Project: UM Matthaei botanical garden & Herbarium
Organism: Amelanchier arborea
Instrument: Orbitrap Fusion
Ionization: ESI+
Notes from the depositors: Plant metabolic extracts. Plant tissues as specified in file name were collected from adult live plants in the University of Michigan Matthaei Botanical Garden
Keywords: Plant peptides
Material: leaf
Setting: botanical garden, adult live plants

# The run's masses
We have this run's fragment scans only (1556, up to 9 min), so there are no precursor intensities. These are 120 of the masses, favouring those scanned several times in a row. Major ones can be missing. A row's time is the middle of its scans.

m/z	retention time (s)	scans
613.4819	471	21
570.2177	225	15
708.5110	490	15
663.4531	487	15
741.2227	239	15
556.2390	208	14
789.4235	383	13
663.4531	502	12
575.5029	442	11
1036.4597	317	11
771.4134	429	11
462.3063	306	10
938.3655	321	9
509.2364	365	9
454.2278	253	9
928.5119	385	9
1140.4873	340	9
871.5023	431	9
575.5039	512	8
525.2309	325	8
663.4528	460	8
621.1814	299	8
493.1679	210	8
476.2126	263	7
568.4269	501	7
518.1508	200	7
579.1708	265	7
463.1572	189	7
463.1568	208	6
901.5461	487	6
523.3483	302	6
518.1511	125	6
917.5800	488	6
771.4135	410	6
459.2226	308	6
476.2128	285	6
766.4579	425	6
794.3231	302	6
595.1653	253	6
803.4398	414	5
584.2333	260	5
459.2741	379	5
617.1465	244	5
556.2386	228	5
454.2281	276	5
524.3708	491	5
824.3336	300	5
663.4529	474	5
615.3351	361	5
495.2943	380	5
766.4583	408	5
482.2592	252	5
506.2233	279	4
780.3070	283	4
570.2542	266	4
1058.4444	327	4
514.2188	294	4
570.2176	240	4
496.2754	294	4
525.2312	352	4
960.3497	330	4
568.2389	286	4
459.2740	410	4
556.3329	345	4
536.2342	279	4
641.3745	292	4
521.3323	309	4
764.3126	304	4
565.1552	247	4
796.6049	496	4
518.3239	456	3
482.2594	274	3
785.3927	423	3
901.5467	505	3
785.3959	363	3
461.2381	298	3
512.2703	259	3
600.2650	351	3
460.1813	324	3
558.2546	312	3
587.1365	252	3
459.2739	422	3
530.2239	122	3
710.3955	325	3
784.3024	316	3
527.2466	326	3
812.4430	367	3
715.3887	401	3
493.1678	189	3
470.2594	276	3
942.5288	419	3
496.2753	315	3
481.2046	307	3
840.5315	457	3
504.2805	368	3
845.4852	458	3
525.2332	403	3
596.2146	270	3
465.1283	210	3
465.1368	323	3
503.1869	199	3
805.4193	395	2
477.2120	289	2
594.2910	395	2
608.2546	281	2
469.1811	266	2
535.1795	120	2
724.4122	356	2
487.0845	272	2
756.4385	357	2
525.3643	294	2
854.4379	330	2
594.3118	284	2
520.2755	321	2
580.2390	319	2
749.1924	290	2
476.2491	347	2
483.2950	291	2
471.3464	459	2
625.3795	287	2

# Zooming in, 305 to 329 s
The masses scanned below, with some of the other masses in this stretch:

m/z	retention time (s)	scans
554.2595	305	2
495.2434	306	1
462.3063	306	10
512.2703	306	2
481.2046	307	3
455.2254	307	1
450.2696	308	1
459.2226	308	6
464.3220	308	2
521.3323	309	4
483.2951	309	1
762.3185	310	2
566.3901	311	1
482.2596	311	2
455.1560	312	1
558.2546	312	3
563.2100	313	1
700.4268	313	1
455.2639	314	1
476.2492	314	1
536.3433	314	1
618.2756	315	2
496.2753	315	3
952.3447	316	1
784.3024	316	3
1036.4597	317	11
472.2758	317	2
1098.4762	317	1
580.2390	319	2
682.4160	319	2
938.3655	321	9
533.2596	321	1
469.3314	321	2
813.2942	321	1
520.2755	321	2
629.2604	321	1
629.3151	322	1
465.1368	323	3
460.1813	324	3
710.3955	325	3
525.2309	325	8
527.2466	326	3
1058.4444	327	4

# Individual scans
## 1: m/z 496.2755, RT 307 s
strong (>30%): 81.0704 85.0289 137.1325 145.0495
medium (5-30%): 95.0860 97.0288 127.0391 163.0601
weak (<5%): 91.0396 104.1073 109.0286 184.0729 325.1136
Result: Tentatively Jasminoside N, CC(C)=CCCC(C)=CCOC1OC(COC2OC(CO)C(O)C(O)C2O)C(O)C(O)C1O or a related isomer (C22H38O11, [M+NH4]+). Class: Prenol lipids.
Assigned peaks:
163.0601: C6H11O5+
145.0495: C6H9O4+
137.1325: C10H17+
127.0391: C6H7O3+
97.0288: C5H5O2+
95.0860: C7H11+
85.0289: C4H5O2+
81.0704: C6H9+
Candidates for C22H38O11 [M+NH4]+, with the chance of each:
Jasminoside N, CC(C)=CCCC(C)=CCOC1OC(COC2OC(CO)C(O)C(O)C2O)C(O)C(O)C1O, p=12%
C=CC(C)(CCC=C(C)C)OC1OC(CO)C(OC2OC(CO)C(O)C(O)C2O)C(O)C1O, p=9%
CC(C)=CCCC(C)=CCOC1OC(CO)C(OC2OC(CO)C(O)C(O)C2O)C(O)C1O, p=6%
C=CC(C)(CCC=C(C)C)OC1OC(COC2OC(CO)C(O)C(O)C2O)C(O)C(O)C1O (in silico), p=3%
not listed, p=70%

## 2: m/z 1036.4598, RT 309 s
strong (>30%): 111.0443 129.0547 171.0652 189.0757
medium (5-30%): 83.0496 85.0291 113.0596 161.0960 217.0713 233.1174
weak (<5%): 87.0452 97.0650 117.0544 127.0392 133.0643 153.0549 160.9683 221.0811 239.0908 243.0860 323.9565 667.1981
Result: Likely formula C47H70O24 ([M+NH4]+, ion C47H74NO24+).
Assigned peaks:
233.1174: C14H17O3+
217.0713: C9H13O6+
189.0757: C8H13O5+
171.0652: C8H11O4+
161.0960: C11H13O+
153.0549: C8H9O3+
129.0547: C6H9O3+
127.0392: C6H7O3+
117.0544: C5H9O3+
113.0596: C6H9O2+
111.0443: C6H7O2+
85.0291: C4H5O2+
83.0496: C5H7O+

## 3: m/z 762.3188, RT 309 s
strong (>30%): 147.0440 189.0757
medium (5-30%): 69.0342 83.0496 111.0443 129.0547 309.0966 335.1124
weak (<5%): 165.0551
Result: Likely formula C34H48O18 ([M+NH4]+, ion C34H52NO18+). This scan alone may not settle the call.
Assigned peaks:
335.1124: C17H19O7+
309.0966: C15H17O7+
189.0757: C8H13O5+
147.0440: C9H7O2+
129.0547: C6H9O3+
111.0443: C6H7O2+
83.0496: C5H7O+
69.0342: C4H5O+

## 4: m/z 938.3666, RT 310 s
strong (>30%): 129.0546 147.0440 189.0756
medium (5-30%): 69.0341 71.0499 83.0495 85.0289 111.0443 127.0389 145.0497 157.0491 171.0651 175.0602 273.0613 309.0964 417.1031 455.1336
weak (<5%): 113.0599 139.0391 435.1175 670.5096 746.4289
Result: Likely formula C44H56O21 ([M+NH4]+, ion C44H60NO21+).
Assigned peaks:
455.1336: C24H23O9+
417.1031: C17H21O12+
309.0964: C15H17O7+
273.0613: C11H13O8+
189.0756: C8H13O5+
175.0602: C7H11O5+
171.0651: C8H11O4+
157.0491: C7H9O4+
147.0440: C9H7O2+
145.0497: C6H9O4+
129.0546: C6H9O3+
127.0389: C6H7O3+
111.0443: C6H7O2+
85.0289: C4H5O2+
83.0495: C5H7O+
71.0499: C4H7O+
69.0341: C4H5O+

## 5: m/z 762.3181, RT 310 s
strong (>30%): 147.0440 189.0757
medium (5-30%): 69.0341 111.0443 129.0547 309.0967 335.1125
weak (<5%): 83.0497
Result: Tentative composition C32H53NNaO18+. Another ion of the same compound would help confirm this.
Assigned peaks:
335.1125: C17H19O7+
309.0967: C15H17O7+
189.0757: C8H13O5+
147.0440: C9H7O2+
129.0547: C6H9O3+
111.0443: C6H7O2+
83.0497: C5H7O+
69.0341: C4H5O+

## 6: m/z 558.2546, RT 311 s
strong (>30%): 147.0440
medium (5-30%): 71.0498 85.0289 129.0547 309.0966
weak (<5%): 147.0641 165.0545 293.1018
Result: Likely formula C26H36O12 ([M+NH4]+, ion C26H40NO12+).
Assigned peaks:
309.0966: C15H17O7+
147.0440: C9H7O2+
129.0547: C6H9O3+
85.0289: C4H5O2+
71.0498: C4H7O+

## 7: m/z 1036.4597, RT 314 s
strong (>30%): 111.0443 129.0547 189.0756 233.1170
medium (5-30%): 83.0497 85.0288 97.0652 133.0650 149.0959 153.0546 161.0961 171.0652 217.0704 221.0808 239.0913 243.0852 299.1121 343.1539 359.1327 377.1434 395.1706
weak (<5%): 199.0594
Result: Likely formula C47H70O24 ([M+NH4]+, ion C47H74NO24+).
Assigned peaks:
395.1706: C20H27O8+
377.1434: C16H25O10+
359.1327: C16H23O9+
343.1539: C20H23O5+
299.1121: C14H19O7+
239.0913: C12H15O5+
233.1170: C14H17O3+
221.0808: C12H13O4+
217.0704: C9H13O6+
199.0594: C9H11O5+
189.0756: C8H13O5+
171.0652: C8H11O4+
161.0961: C11H13O+
153.0546: C8H9O3+
149.0959: C10H13O+
133.0650: C9H9O+
129.0547: C6H9O3+
111.0443: C6H7O2+
97.0652: C6H9O+
85.0288: C4H5O2+
83.0497: C5H7O+

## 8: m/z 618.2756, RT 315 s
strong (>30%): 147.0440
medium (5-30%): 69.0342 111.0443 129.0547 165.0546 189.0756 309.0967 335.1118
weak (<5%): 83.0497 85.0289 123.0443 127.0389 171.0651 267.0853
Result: Likely formula C28H40O14 ([M+NH4]+, ion C28H44NO14+).
Assigned peaks:
335.1118: C17H19O7+
309.0967: C15H17O7+
189.0756: C8H13O5+
165.0546: C9H9O3+
147.0440: C9H7O2+
129.0547: C6H9O3+
111.0443: C6H7O2+
83.0497: C5H7O+
69.0342: C4H5O+

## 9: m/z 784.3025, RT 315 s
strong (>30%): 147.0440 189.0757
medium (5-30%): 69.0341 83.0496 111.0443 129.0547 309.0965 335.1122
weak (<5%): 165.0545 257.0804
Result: Likely formula C36H46O18 ([M+NH4]+, ion C36H50NO18+).
Assigned peaks:
335.1122: C17H19O7+
309.0965: C15H17O7+
189.0757: C8H13O5+
147.0440: C9H7O2+
129.0547: C6H9O3+
111.0443: C6H7O2+
83.0496: C5H7O+
69.0341: C4H5O+

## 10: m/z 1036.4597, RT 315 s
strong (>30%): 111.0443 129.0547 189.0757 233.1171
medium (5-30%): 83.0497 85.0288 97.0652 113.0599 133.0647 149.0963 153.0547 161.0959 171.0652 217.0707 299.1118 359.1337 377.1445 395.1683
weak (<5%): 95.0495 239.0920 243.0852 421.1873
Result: Likely formula C47H70O24 ([M+NH4]+, ion C47H74NO24+).
Assigned peaks:
421.1873: C22H29O8+
377.1445: C16H25O10+
359.1337: C16H23O9+
299.1118: C14H19O7+
239.0920: C12H15O5+
233.1171: C14H17O3+
217.0707: C9H13O6+
189.0757: C8H13O5+
171.0652: C8H11O4+
161.0959: C11H13O+
153.0547: C8H9O3+
149.0963: C10H13O+
133.0647: C9H9O+
129.0547: C6H9O3+
113.0599: C6H9O2+
111.0443: C6H7O2+
97.0652: C6H9O+
95.0495: C6H7O+
85.0288: C4H5O2+
83.0497: C5H7O+

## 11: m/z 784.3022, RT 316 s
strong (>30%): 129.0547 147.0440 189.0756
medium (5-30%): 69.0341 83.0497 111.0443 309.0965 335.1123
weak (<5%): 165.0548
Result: Likely formula C36H46O18 ([M+NH4]+, ion C36H50NO18+).
Assigned peaks:
335.1123: C17H19O7+
309.0965: C15H17O7+
189.0756: C8H13O5+
147.0440: C9H7O2+
129.0547: C6H9O3+
111.0443: C6H7O2+
83.0497: C5H7O+
69.0341: C4H5O+

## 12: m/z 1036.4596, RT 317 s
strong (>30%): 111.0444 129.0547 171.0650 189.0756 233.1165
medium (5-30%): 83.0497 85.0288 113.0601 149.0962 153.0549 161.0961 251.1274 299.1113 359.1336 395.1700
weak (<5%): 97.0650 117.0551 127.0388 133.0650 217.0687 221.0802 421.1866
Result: Likely formula C47H70O24 ([M+NH4]+, ion C47H74NO24+).
Assigned peaks:
395.1700: C20H27O8+
359.1336: C16H23O9+
251.1274: C14H19O4+
233.1165: C14H17O3+
189.0756: C8H13O5+
171.0650: C8H11O4+
161.0961: C11H13O+
153.0549: C8H9O3+
149.0962: C10H13O+
133.0650: C9H9O+
129.0547: C6H9O3+
127.0388: C6H7O3+
113.0601: C6H9O2+
111.0444: C6H7O2+
85.0288: C4H5O2+
83.0497: C5H7O+

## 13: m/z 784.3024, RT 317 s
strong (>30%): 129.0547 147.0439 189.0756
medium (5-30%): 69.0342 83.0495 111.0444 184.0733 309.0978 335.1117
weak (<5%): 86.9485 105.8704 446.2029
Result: Likely formula C36H46O18 ([M+NH4]+, ion C36H50NO18+).
Assigned peaks:
446.2029: C20H32NO10+
335.1117: C17H19O7+
309.0978: C15H17O7+
189.0756: C8H13O5+
147.0439: C9H7O2+
129.0547: C6H9O3+
111.0444: C6H7O2+
83.0495: C5H7O+
69.0342: C4H5O+

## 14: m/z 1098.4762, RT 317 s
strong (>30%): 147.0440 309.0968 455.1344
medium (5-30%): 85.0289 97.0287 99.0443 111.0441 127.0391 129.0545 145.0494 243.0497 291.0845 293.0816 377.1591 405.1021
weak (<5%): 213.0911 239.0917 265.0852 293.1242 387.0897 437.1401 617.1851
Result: Fragments with one fitting formula: 145.0494 C6H9O4+, 129.0545 C6H9O3+, 127.0391 C6H7O3+, 111.0441 C6H7O2+, 99.0443 C5H7O2+, 97.0287 C5H5O2+, 85.0289 C4H5O2+.

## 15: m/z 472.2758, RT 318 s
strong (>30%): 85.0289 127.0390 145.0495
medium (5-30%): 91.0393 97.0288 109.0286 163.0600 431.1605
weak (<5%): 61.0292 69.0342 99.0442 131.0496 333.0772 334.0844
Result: Likely formula C20H38O11 ([M+NH4]+, ion C20H42NO11+).
Assigned peaks:
163.0600: C6H11O5+
145.0495: C6H9O4+
127.0390: C6H7O3+
109.0286: C6H5O2+
97.0288: C5H5O2+
91.0393: C3H7O3+
85.0289: C4H5O2+
Candidates for C20H38O11 [M+NH4]+, with the chance of each:
CCCCCCCCOC1OC(CO)C(OC2OC(CO)C(O)C(O)C2O)C(O)C1O, p=18%
not listed, p=82%

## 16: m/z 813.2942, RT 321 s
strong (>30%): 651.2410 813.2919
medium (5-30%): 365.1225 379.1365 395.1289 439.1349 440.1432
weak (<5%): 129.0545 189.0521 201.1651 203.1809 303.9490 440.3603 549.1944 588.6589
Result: Likely formula C39H50O17 ([M+Na]+, ion C39H50NaO17+). Class: Lignan glycosides.
Assigned peaks:
813.2919: precursor
651.2410: C33H40NaO12+
549.1944: C25H34NaO12+
440.1432: C22H25NaO8+•
439.1349: C22H24NaO8+
395.1289: C26H19O4+
379.1365: C17H24NaO8+
365.1225: C18H21O8+
189.0521: C9H10NaO3+
129.0545: C6H9O3+
Candidates for C39H50O17 [M+Na]+, with the chance of each:
COc1cc(C2OCC3C(c4cc(OC)c(OC(CO)Cc5cc(OC)c(OC6OC(CO)C(O)C(O)C6O)c(OC)c5)c(OC)c4)OCC23)cc(OC)c1O (in silico), p=9%
COc1cc(C2OCC3C(c4cc(OC)c(OC(CO)Cc5ccc(OC)c(OC6OC(CO)C(O)C(O)C6O)c5OC)c(OC)c4)OCC23)cc(OC)c1O (in silico), p=6%
COc1cc(C2OCC3C(c4cc(OC)c(OC(C)C(O)c5cc(OC)c(OC6OC(CO)C(O)C(O)C6O)c(OC)c5)c(OC)c4)OCC23)cc(OC)c1O (in silico), p=4%
not listed, p=81%

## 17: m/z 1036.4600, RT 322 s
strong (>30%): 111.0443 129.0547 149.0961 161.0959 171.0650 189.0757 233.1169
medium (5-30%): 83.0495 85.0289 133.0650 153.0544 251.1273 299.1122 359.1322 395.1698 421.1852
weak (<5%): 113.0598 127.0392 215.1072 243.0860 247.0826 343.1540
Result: Likely formula C47H70O24 ([M+NH4]+, ion C47H74NO24+).
Assigned peaks:
421.1852: C22H29O8+
395.1698: C20H27O8+
343.1540: C20H23O5+
299.1122: C14H19O7+
251.1273: C14H19O4+
233.1169: C14H17O3+
189.0757: C8H13O5+
171.0650: C8H11O4+
161.0959: C11H13O+
153.0544: C8H9O3+
149.0961: C10H13O+
133.0650: C9H9O+
129.0547: C6H9O3+
127.0392: C6H7O3+
113.0598: C6H9O2+
111.0443: C6H7O2+
85.0289: C4H5O2+
83.0495: C5H7O+

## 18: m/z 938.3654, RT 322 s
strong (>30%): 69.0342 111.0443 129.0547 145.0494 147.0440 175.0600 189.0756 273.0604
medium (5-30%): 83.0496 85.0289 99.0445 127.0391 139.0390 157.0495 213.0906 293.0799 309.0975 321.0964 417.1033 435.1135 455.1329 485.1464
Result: Likely formula C44H56O21 ([M+NH4]+, ion C44H60NO21+).
Assigned peaks:
455.1329: C24H23O9+
435.1135: C17H23O13+
417.1033: C17H21O12+
321.0964: C16H17O7+
309.0975: C15H17O7+
293.0799: C18H13O4+
273.0604: C11H13O8+
213.0906: C14H13O2+
189.0756: C8H13O5+
175.0600: C7H11O5+
157.0495: C7H9O4+
147.0440: C9H7O2+
145.0494: C6H9O4+
139.0390: C7H7O3+
129.0547: C6H9O3+
127.0391: C6H7O3+
111.0443: C6H7O2+
99.0445: C5H7O2+
85.0289: C4H5O2+
83.0496: C5H7O+
69.0342: C4H5O+

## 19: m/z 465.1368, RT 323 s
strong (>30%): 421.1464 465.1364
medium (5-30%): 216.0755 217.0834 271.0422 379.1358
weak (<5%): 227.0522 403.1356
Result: Likely formula C20H26O11 ([M+Na]+, ion C20H26NaO11+).
Assigned peaks:
465.1364: precursor
421.1464: C19H26NaO9+ (CO2 lost)
379.1358: C17H24NaO8+ (C3H2O3 lost)
271.0422: C9H12NaO8+
227.0522: C8H12NaO6+
217.0834: C11H14NaO3+
216.0755: C11H13NaO3+•
Candidates for C20H26O11 [M+Na]+, with the chance of each:
CC=Cc1cc(OC)c(OC2OC(COC(=O)CC(=O)O)C(O)C(O)C2O)c(OC)c1 (in silico), p=18%
not listed, p=82%

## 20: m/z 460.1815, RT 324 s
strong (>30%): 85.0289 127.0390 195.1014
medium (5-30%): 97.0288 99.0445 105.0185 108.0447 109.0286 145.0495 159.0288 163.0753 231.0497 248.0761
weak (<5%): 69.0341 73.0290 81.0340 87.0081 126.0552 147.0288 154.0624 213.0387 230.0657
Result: Comes out with scan 19, and the two masses fit one molecule, C20H26O11, as [M+Na]+ there and [M+NH4]+ here. That would make the ion C20H30NO11+.
Assigned peaks:
248.0761: C9H14NO7+
231.0497: C9H11O7+
195.1014: C11H15O3+
163.0753: C10H11O2+
159.0288: C6H7O5+
145.0495: C6H9O4+
127.0390: C6H7O3+
109.0286: C6H5O2+
105.0185: C3H5O4+
99.0445: C5H7O2+
97.0288: C5H5O2+
87.0081: C3H3O3+
85.0289: C4H5O2+
81.0340: C5H5O+
69.0341: C4H5O+
Candidates for C20H26O11 [M+NH4]+, with the chance of each:
C=CCc1cc(OC)c(OC2OC(COC(=O)CC(=O)O)C(O)C(O)C2O)c(OC)c1 (in silico), p=11%
not listed, p=89%

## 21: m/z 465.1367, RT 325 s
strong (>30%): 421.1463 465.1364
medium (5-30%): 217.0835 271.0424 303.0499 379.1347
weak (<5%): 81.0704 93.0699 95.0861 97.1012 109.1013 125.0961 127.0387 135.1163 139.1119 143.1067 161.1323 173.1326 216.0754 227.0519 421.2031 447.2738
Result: Likely formula C20H26O11 ([M+Na]+, ion C20H26NaO11+).
Assigned peaks:
465.1364: precursor
421.1463: C19H26NaO9+ (CO2 lost)
271.0424: C9H12NaO8+
227.0519: C8H12NaO6+
217.0835: C11H14NaO3+
127.0387: C6H7O3+
109.1013: C8H13+
97.1012: C7H13+
95.0861: C7H11+
81.0704: C6H9+
Candidates for C20H26O11 [M+Na]+, with the chance of each:
CC=Cc1cc(OC)c(OC2OC(COC(=O)CC(=O)O)C(O)C(O)C2O)c(OC)c1 (in silico), p=18%
not listed, p=82%

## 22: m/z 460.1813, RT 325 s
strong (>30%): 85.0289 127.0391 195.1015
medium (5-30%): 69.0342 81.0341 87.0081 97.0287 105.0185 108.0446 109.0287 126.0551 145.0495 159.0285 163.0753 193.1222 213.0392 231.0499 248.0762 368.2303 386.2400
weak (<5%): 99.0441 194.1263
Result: Elutes with scan 19, and the two masses fit one molecule, C20H26O11, as [M+Na]+ there and [M+NH4]+ here. The ion is then C20H30NO11+.
Assigned peaks:
248.0762: C9H14NO7+
231.0499: C9H11O7+
213.0392: C9H9O6+
195.1015: C11H15O3+
193.1222: C12H17O2+
163.0753: C10H11O2+
159.0285: C6H7O5+
145.0495: C6H9O4+
127.0391: C6H7O3+
109.0287: C6H5O2+
105.0185: C3H5O4+
99.0441: C5H7O2+
97.0287: C5H5O2+
87.0081: C3H3O3+
85.0289: C4H5O2+
81.0341: C5H5O+
69.0342: C4H5O+
Candidates for C20H26O11 [M+NH4]+, with the chance of each:
C=CCc1cc(OC)c(OC2OC(COC(=O)CC(=O)O)C(O)C(O)C2O)c(OC)c1 (in silico), p=11%
not listed, p=89%

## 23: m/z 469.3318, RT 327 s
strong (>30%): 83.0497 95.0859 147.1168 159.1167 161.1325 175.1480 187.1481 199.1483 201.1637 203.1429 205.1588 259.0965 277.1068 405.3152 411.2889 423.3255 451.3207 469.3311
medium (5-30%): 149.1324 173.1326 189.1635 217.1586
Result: Composition C30H45O4+; not identified further. Class: Prenol lipids.
Assigned peaks:
469.3311: precursor
451.3207: C30H43O3+ (H2O lost)
423.3255: C29H43O2+ (CH2O2 lost)
411.2889: C27H39O3+ (C3H6O lost)
405.3152: C29H41O+ (CH2O2 + H2O lost)
259.0965: C15H15O4+
217.1586: C15H21O+
205.1588: C14H21O+
203.1429: C14H19O+
201.1637: C15H21+
199.1483: C15H19+
189.1635: C14H21+
187.1481: C14H19+
175.1480: C13H19+
173.1326: C13H17+
161.1325: C12H17+
159.1167: C12H15+
149.1324: C11H17+
147.1168: C11H15+
95.0859: C7H11+
83.0497: C5H7O+

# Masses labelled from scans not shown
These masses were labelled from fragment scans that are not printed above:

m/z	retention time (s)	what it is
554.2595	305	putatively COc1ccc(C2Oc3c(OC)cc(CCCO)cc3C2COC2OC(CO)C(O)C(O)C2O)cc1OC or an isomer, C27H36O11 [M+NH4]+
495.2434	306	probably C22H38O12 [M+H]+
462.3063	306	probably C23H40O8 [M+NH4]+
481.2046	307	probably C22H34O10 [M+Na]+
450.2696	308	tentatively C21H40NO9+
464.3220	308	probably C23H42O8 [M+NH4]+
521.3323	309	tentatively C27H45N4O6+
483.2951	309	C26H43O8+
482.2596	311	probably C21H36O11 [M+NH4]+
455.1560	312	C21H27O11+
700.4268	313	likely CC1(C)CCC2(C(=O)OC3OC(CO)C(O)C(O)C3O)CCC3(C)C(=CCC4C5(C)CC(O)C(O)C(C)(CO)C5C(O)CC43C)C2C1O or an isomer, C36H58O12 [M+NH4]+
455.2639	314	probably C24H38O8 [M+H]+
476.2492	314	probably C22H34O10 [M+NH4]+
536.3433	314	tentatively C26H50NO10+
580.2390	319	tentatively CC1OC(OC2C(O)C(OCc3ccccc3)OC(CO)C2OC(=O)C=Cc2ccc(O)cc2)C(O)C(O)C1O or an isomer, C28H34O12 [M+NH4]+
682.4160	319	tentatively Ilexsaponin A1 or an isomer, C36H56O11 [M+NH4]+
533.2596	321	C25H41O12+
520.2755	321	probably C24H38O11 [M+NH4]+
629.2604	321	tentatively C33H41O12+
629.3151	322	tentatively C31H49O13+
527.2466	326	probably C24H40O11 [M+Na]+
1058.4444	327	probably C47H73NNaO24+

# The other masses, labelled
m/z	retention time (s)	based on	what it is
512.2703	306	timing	probably [M+NH4]+ of the molecule that gives 495.2434 (C22H38O12)
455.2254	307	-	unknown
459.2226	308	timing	probably [M+H]+ of the molecule that gives 481.2046 (C22H34O10)
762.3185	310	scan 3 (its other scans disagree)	probably C34H48O18 [M+NH4]+
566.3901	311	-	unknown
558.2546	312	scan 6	probably C26H36O12 [M+NH4]+
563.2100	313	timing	probably [M+Na]+ of the molecule that gives 558.2546 (C26H36O12)
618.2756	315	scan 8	probably C28H40O14 [M+NH4]+
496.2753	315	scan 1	tentatively Jasminoside N or an isomer, C22H38O11 [M+NH4]+
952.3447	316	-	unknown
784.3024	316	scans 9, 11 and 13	probably C36H46O18 [M+NH4]+
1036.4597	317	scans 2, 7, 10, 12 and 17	probably C47H70O24 [M+NH4]+
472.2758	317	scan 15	probably C20H38O11 [M+NH4]+
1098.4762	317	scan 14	unknown
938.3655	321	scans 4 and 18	probably C44H56O21 [M+NH4]+
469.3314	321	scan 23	C30H45O4+
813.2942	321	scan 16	probably C39H50O17 [M+Na]+
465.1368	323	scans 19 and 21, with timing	probably [M+Na]+ of the molecule that gives 460.1813 (C20H26O11)
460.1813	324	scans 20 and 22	probably C20H26O11 [M+NH4]+
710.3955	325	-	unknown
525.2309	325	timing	probably [M+Na]+ of the molecule that gives 520.2755 (C24H38O11)

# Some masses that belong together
- At 306 s, 2 masses probably come from one molecule, C22H38O12: 495.2434 [M+H]+ and 512.2703 [M+NH4]+.
- At 307 s, 2 masses probably come from one molecule, C22H34O10: 481.2046 [M+Na]+ and 459.2226 [M+H]+.
- At 312 s, 2 masses probably come from one molecule, C26H36O12: 558.2546 [M+NH4]+ and 563.2100 [M+Na]+.
- At 321 s, 2 masses probably come from one molecule, C24H38O11: 520.2755 [M+NH4]+ and 525.2309 [M+Na]+.
- At 324 s, 2 masses probably come from one molecule, C20H26O11: 460.1813 [M+NH4]+ and 465.1368 [M+Na]+.